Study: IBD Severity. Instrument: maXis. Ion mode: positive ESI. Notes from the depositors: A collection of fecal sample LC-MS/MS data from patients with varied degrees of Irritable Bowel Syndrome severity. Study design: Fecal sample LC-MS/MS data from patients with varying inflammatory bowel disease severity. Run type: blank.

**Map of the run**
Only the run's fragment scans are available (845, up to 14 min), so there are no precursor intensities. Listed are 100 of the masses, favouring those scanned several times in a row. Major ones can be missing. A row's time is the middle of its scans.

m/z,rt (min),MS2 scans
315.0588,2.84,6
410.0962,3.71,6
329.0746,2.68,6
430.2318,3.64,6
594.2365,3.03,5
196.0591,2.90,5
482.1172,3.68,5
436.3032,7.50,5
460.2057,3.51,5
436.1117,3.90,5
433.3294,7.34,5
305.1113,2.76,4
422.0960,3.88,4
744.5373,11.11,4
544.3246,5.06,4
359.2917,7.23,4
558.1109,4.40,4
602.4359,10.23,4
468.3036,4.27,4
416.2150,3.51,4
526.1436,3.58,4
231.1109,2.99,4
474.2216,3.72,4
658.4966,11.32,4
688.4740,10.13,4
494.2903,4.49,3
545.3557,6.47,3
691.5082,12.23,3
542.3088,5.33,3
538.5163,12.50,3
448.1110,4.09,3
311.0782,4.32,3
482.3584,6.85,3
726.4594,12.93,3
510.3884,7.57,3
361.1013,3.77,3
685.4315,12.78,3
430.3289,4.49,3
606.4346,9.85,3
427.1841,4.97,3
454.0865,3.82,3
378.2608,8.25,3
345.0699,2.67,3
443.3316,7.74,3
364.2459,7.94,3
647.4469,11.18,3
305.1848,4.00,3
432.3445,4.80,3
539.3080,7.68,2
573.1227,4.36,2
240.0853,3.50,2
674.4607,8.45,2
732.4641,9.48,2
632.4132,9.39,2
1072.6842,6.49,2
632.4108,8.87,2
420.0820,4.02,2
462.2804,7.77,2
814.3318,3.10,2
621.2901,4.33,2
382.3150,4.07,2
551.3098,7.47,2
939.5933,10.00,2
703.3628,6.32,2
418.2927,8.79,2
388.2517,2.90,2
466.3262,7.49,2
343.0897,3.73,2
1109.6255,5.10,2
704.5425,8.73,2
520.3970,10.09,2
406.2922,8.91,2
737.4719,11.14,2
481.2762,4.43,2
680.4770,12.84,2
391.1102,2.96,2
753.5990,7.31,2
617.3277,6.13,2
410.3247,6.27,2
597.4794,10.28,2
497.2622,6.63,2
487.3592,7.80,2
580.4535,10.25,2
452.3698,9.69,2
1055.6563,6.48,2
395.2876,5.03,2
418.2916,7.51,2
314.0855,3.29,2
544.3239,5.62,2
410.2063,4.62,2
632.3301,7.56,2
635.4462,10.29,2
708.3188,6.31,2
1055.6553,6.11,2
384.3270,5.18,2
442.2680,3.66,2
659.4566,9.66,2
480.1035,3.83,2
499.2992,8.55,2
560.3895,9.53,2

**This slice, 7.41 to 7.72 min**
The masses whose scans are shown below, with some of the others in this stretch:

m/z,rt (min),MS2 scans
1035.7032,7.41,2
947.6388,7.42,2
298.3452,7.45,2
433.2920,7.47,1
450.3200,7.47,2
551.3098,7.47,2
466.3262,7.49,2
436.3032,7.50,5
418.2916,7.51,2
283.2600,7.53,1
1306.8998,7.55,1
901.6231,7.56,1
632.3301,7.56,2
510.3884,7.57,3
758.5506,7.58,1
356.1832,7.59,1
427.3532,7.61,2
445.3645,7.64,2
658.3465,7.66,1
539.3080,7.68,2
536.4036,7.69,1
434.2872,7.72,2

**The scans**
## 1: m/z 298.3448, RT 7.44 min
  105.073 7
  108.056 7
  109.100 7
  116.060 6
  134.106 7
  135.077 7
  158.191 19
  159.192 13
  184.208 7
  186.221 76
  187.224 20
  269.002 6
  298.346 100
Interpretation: Ion formula C20H44N+; adduct and structure open. Likely class: Organonitrogen compounds. This scan alone may not settle the call.
Peak assignments: 158.191: C10H24N+; 186.221: C12H28N+; 298.346: precursor

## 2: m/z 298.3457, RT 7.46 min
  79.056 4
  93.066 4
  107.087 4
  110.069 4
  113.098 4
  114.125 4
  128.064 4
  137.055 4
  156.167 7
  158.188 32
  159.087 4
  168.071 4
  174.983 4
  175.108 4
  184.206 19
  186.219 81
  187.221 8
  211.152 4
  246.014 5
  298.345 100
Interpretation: Ion formula C20H44N+; adduct and structure open. Likely class: Organonitrogen compounds.
Peak assignments: 158.188: C10H24N+; 184.206: C12H26N+; 186.219: C12H28N+; 298.345: precursor

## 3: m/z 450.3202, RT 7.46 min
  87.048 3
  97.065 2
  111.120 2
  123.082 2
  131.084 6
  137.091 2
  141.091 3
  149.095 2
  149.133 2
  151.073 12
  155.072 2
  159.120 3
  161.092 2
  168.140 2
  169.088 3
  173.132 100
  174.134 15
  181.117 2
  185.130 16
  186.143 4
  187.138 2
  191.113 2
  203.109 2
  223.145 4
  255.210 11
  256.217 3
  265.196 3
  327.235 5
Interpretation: [M+NH4]+ of C26H40O5, probably CC(C)c1ccc2c(c1)CCC1C(C)(C(=O)OCCOCCOCCO)CCCC21C.
Peak assignments: 131.084: C10H11+; 151.073: C9H11O2+; 173.132: C13H17+; 185.130: C14H17+; 255.210: C19H27+
Possible structures for C26H40O5 [M+NH4]+ (probability): 70% CC(C)c1ccc2c(c1)CCC1C(C)(C(=O)OCCOCCOCCO)CCCC21C; 30% other

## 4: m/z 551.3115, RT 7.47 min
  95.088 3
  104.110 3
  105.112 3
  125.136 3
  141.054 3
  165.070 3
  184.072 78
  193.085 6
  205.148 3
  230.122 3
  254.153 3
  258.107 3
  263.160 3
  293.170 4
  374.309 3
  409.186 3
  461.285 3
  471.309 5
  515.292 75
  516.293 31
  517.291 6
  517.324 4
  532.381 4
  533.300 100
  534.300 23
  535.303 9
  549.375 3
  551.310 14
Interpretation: Mass differences fit H2O to 533.300, 2 H2O to 515.292. Tentative formulas, best first: C32H43N2O6+, score 0.26.

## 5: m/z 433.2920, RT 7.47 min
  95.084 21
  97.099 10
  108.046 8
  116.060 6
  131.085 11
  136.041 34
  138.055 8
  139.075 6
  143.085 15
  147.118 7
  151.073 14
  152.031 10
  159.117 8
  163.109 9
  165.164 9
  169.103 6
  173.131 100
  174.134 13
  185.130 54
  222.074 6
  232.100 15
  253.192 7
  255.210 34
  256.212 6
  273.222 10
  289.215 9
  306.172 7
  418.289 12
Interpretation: Comes out with scan 3, and together they fit one molecule, C26H40O5, as [M+NH4]+ there and [M+H]+ here. The ion is then C26H41O5+.
Peak assignments: 95.084: C7H11+; 97.099: C7H13+; 131.085: C10H11+; 139.075: C8H11O2+; 143.085: C11H11+; 159.117: C12H15+; 163.109: C11H15O+; 165.164: C12H21+; 173.131: C13H17+; 185.130: C14H17+; 253.192: C19H25+; 255.210: C19H27+; 273.222: C19H29O+; 289.215: C19H29O2+

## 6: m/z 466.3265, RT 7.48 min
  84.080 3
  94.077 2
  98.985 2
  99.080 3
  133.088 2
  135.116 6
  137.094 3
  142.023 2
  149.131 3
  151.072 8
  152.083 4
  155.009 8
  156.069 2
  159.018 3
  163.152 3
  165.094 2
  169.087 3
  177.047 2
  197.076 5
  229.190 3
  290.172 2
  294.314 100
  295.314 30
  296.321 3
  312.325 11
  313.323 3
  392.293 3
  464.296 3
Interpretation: Likely formula C23H48NO6P ([M+H]+, ion C23H49NO6P+). Likely class: Glycerophospholipids.
Peak assignments: 135.116: C10H15+; 155.009: C3H8O5P+; 294.314: C20H40N+; 312.325: C20H42NO+
Possible structures for C23H48NO6P [M+H]+ (probability): 9% CCCCCCCCC=CCCCCCCCCNCCOP(=O)(O)OCC(O)CO (in silico); 91% other

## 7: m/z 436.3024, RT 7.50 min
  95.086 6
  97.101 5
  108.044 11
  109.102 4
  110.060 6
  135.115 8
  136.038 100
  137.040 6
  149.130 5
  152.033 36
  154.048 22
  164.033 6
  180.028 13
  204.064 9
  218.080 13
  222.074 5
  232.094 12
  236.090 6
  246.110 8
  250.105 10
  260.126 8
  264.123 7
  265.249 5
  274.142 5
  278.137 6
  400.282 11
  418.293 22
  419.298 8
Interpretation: Ion formula C25H42NO5+; adduct and structure open. Likely class: Benzene and substituted derivatives.
Peak assignments: 95.086: C7H11+; 97.101: C7H13+; 108.044: C6H6NO+; 109.102: C8H13+; 110.060: C6H8NO+; 135.115: C10H15+; 136.038: C7H6NO2+; 149.130: C11H17+; 152.033: C7H6NO3+; 154.048: C7H8NO3+; 164.033: C8H6NO3+; 180.028: C8H6NO4+; 204.064: C11H10NO3+; 218.080: C12H12NO3+; 222.074: C11H12NO4+; 232.094: C13H14NO3+; 236.090: C12H14NO4+; 250.105: C13H16NO4+; 264.123: C14H18NO4+; 265.249: C18H33O+; 278.137: C15H20NO4+; 400.282: C25H38NO3+; 418.293: C25H40NO4+

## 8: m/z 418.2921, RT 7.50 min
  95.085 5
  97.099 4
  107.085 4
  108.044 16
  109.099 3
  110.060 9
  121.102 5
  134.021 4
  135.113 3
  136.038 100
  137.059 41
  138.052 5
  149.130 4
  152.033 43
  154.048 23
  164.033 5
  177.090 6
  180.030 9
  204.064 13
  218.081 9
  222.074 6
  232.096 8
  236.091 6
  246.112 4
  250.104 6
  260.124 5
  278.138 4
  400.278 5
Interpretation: Likely formula C25H39NO4 ([M+H]+, ion C25H40NO4+). Likely class: Benzene and substituted derivatives.
Peak assignments: 95.085: C7H11+; 108.044: C6H6NO+; 110.060: C6H8NO+; 136.038: C7H6NO2+; 137.059: C8H9O2+; 152.033: C7H6NO3+; 154.048: C7H8NO3+; 164.033: C8H6NO3+; 177.090: C11H13O2+; 204.064: C11H10NO3+; 218.081: C12H12NO3+; 222.074: C11H12NO4+; 232.096: C13H14NO3+; 236.091: C12H14NO4+; 246.112: C14H16NO3+; 250.104: C13H16NO4+

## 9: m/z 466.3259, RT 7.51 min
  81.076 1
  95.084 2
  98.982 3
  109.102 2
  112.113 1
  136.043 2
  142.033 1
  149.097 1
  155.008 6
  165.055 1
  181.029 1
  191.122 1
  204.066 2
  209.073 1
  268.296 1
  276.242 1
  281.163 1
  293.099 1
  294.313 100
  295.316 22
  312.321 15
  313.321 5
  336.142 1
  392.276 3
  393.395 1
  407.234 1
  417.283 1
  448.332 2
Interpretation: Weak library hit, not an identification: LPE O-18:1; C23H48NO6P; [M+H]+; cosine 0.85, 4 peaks.

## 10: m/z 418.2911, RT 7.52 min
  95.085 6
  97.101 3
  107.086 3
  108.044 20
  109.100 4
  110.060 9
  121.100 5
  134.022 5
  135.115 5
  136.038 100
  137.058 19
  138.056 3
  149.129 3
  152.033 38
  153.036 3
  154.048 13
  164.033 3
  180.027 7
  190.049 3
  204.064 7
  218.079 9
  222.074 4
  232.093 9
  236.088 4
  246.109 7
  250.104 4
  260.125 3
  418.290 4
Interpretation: Likely formula C25H39NO4 ([M+H]+, ion C25H40NO4+). Likely class: Benzene and substituted derivatives.
Peak assignments: 95.085: C7H11+; 108.044: C6H6NO+; 110.060: C6H8NO+; 121.100: C9H13+; 134.022: C7H4NO2+; 135.115: C10H15+; 136.038: C7H6NO2+; 137.058: C8H9O2+; 152.033: C7H6NO3+; 154.048: C7H8NO3+; 180.027: C8H6NO4+; 204.064: C11H10NO3+; 218.079: C12H12NO3+; 222.074: C11H12NO4+; 246.109: C14H16NO3+; 418.290: precursor

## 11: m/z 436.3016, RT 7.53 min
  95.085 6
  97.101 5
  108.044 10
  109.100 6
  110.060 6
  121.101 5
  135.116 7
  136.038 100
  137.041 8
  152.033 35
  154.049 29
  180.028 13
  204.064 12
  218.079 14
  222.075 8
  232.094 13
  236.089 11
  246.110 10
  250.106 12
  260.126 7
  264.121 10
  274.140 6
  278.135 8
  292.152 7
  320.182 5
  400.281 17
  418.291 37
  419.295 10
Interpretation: Ion formula C25H42NO5+; adduct and structure open. Likely class: Benzene and substituted derivatives.
Peak assignments: 95.085: C7H11+; 97.101: C7H13+; 108.044: C6H6NO+; 109.100: C8H13+; 110.060: C6H8NO+; 121.101: C9H13+; 135.116: C10H15+; 136.038: C7H6NO2+; 152.033: C7H6NO3+; 154.049: C7H8NO3+; 180.028: C8H6NO4+; 204.064: C11H10NO3+; 218.079: C12H12NO3+; 222.075: C11H12NO4+; 232.094: C13H14NO3+; 236.089: C12H14NO4+; 250.106: C13H16NO4+; 264.121: C14H18NO4+; 278.135: C15H20NO4+; 292.152: C16H22NO4+; 320.182: C18H26NO4+; 400.281: C25H38NO3+; 418.291: C25H40NO4+

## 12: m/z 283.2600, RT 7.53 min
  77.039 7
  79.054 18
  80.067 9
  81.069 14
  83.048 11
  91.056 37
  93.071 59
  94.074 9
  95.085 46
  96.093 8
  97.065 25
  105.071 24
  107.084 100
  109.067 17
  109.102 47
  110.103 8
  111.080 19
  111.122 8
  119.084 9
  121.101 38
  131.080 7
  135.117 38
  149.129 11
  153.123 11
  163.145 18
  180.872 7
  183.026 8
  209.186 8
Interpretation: Likely formula C18H34O2 ([M+H]+, ion C18H35O2+).
Peak assignments: 77.039: C6H5+; 79.054: C6H7+; 81.069: C6H9+; 83.048: C5H7O+; 95.085: C7H11+; 97.065: C6H9O+; 107.084: C8H11+; 111.080: C7H11O+; 119.084: C9H11+; 121.101: C9H13+; 135.117: C10H15+

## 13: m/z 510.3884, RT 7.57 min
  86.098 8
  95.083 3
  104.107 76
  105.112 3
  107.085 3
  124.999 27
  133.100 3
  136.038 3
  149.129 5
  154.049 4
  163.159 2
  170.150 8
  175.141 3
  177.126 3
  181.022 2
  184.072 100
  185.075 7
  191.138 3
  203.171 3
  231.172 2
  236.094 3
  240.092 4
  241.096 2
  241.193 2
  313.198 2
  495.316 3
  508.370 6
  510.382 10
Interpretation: Probably LPC O-18:0, C26H56NO6P, as [M+H]+.
Peak assignments: 104.107: C5H14NO+; 124.999: C2H6O4P+; 184.072: C5H15NO4P+

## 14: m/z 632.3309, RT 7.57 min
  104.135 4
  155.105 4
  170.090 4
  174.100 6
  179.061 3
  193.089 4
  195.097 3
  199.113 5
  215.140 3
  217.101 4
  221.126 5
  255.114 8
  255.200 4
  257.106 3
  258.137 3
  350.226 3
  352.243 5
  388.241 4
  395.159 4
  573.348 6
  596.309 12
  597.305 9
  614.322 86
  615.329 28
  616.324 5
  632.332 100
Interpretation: Best ion formula, uncertain: C36H46N3O7+. This scan alone may not settle the call.
Peak assignments: 155.105: C9H15O2+; 170.090: C7H12N3O2+; 217.101: C17H13+; 221.126: C12H17N2O2+; 352.243: C15H34N3O6+; 388.241: C18H34N3O6+; 596.309: C36H42N3O5+; 614.322: C36H44N3O6+; 632.332: precursor

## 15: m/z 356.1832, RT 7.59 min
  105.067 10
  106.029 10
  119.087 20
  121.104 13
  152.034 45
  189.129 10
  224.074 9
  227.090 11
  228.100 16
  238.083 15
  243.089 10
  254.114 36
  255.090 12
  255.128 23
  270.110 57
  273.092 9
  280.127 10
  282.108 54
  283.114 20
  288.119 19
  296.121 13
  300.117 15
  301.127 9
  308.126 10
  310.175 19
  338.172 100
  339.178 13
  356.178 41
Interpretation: Best ion formula, uncertain: C21H26NO4+.
Peak assignments: 106.029: C6H4NO+; 152.034: C7H6NO3+; 228.100: C14H14NO2+; 238.083: C15H12NO2+; 270.110: C16H16NO3+; 288.119: C16H18NO4+; 308.126: C19H18NO3+; 338.172: C21H24NO3+

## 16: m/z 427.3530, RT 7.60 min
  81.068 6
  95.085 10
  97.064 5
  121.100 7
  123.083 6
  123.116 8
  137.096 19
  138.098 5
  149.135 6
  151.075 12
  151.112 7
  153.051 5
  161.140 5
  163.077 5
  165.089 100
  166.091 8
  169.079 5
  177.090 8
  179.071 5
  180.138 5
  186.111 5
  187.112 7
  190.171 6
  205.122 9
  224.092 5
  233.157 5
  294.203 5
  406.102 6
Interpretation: Best ion formula, uncertain: C29H47O2+. This ion alone may not settle the call.
Peak assignments: 95.085: C7H11+; 97.064: C6H9O+; 121.100: C9H13+; 123.116: C9H15+; 137.096: C9H13O+; 151.075: C9H11O2+; 151.112: C10H15O+; 165.089: C10H13O2+; 177.090: C11H13O2+; 187.112: C13H15O+; 205.122: C13H17O2+

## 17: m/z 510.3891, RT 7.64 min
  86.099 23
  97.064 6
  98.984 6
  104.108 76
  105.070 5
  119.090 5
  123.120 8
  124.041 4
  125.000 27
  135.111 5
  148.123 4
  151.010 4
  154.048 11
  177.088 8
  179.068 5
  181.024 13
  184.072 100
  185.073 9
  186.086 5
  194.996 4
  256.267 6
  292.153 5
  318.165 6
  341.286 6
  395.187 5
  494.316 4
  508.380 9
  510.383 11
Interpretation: Likely formula C26H56NO6P ([M+H]+, ion C26H57NO6P+). Likely class: Glycerophospholipids.
Peak assignments: 97.064: C6H9O+; 98.984: H4O4P+; 104.108: C5H14NO+; 105.070: C8H9+; 125.000: C2H6O4P+; 179.068: C10H11O3+; 181.024: C5H10O5P+; 184.072: C5H15NO4P+

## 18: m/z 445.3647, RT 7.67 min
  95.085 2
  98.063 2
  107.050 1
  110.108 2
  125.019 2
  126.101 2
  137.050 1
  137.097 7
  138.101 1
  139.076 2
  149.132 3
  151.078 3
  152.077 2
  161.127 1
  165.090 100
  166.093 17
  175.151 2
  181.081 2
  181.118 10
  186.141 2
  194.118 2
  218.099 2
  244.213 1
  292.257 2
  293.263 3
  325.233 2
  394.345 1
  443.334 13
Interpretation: Likely formula C29H48O3 ([M+H]+, ion C29H49O3+). This scan alone may not settle the call.
Peak assignments: 165.090: C10H13O2+
Possible structures for C29H48O3 [M+H]+ (probability): 7% Cc1c(C)c2c(c(C)c1O)CCC(C)(CCCC(C)CCCC(C)CCCC(C)C=O)O2 (in silico); 4% Cc1c(C)c2c(c(C)c1O)CC(=O)C(C)(CCCC(C)CCCC(C)CCCC(C)C)O2; 3% Cc1c(C)c2c(c(C)c1O)CCC(C)(CCCC(C)CCCC(C)CCCC1(C)CO1)O2 (in silico); 86% other

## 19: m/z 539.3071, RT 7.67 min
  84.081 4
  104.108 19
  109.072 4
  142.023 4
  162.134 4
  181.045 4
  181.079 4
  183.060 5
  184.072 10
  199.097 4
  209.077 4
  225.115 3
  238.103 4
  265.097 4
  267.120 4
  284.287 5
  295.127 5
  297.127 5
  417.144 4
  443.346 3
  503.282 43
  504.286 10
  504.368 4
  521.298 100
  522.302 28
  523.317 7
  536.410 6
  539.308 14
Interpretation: Best ion formula, uncertain: C31H43N2O6+. This scan alone may not settle the call.
Peak assignments: 104.108: C5H14NO+; 183.060: C4H11N2O6+; 267.120: C14H19O5+; 295.127: C14H19N2O5+; 521.298: C31H41N2O5+; 539.308: precursor

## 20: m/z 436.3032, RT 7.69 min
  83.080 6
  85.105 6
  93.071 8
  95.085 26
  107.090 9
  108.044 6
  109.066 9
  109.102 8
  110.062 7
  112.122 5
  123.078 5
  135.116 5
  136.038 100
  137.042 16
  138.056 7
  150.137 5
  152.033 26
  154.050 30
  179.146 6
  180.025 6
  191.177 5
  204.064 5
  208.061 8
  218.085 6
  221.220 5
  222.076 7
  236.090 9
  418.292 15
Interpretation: Ion formula C25H42NO5+; adduct and structure open.
Peak assignments: 95.085: C7H11+; 108.044: C6H6NO+; 109.102: C8H13+; 123.078: C8H11O+; 135.116: C10H15+; 136.038: C7H6NO2+; 152.033: C7H6NO3+; 154.050: C7H8NO3+; 191.177: C14H23+; 204.064: C11H10NO3+; 208.061: C10H10NO4+; 222.076: C11H12NO4+; 236.090: C12H14NO4+; 418.292: C25H40NO4+

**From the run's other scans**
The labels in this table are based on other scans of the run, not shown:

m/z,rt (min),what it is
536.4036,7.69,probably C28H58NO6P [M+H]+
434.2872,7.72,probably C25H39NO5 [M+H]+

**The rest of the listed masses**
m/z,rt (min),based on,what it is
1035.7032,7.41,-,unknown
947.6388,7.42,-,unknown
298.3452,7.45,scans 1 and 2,probably C20H44N+
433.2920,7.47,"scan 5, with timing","probably [M+H]+ of the molecule that gives 450.3200 (C26H40O5), usually a lab contaminant"
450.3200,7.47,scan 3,"likely CC(C)c1ccc2c(c1)CCC1C(C)(C(=O)OCCOCCOCCO)CCCC21C, C26H40O5 [M+NH4]+, usually a lab contaminant"
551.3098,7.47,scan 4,unknown
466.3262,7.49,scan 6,probably C23H48NO6P [M+H]+
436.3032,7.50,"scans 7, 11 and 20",C25H42NO5+
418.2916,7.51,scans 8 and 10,probably C25H39NO4 [M+H]+
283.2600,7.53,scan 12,probably C18H34O2 [M+H]+
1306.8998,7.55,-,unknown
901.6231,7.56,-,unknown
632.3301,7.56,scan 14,tentatively C36H46N3O7+
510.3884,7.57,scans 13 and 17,"likely LPC O-18:0, C26H56NO6P [M+H]+"
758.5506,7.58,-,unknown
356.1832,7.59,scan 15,tentatively C21H26NO4+
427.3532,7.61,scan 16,tentatively C29H47O2+
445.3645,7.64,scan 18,probably C29H48O3 [M+H]+
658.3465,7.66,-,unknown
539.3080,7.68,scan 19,tentatively C31H43N2O6+

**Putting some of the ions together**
- At 7.47 min, 2 masses probably come from one molecule, likely CC(C)c1ccc2c(c1)CCC1C(C)(C(=O)OCCOCCOCCO)CCCC21C (C26H40O5), usually a lab contaminant: 450.3200 [M+NH4]+ and 433.2920 [M+H]+.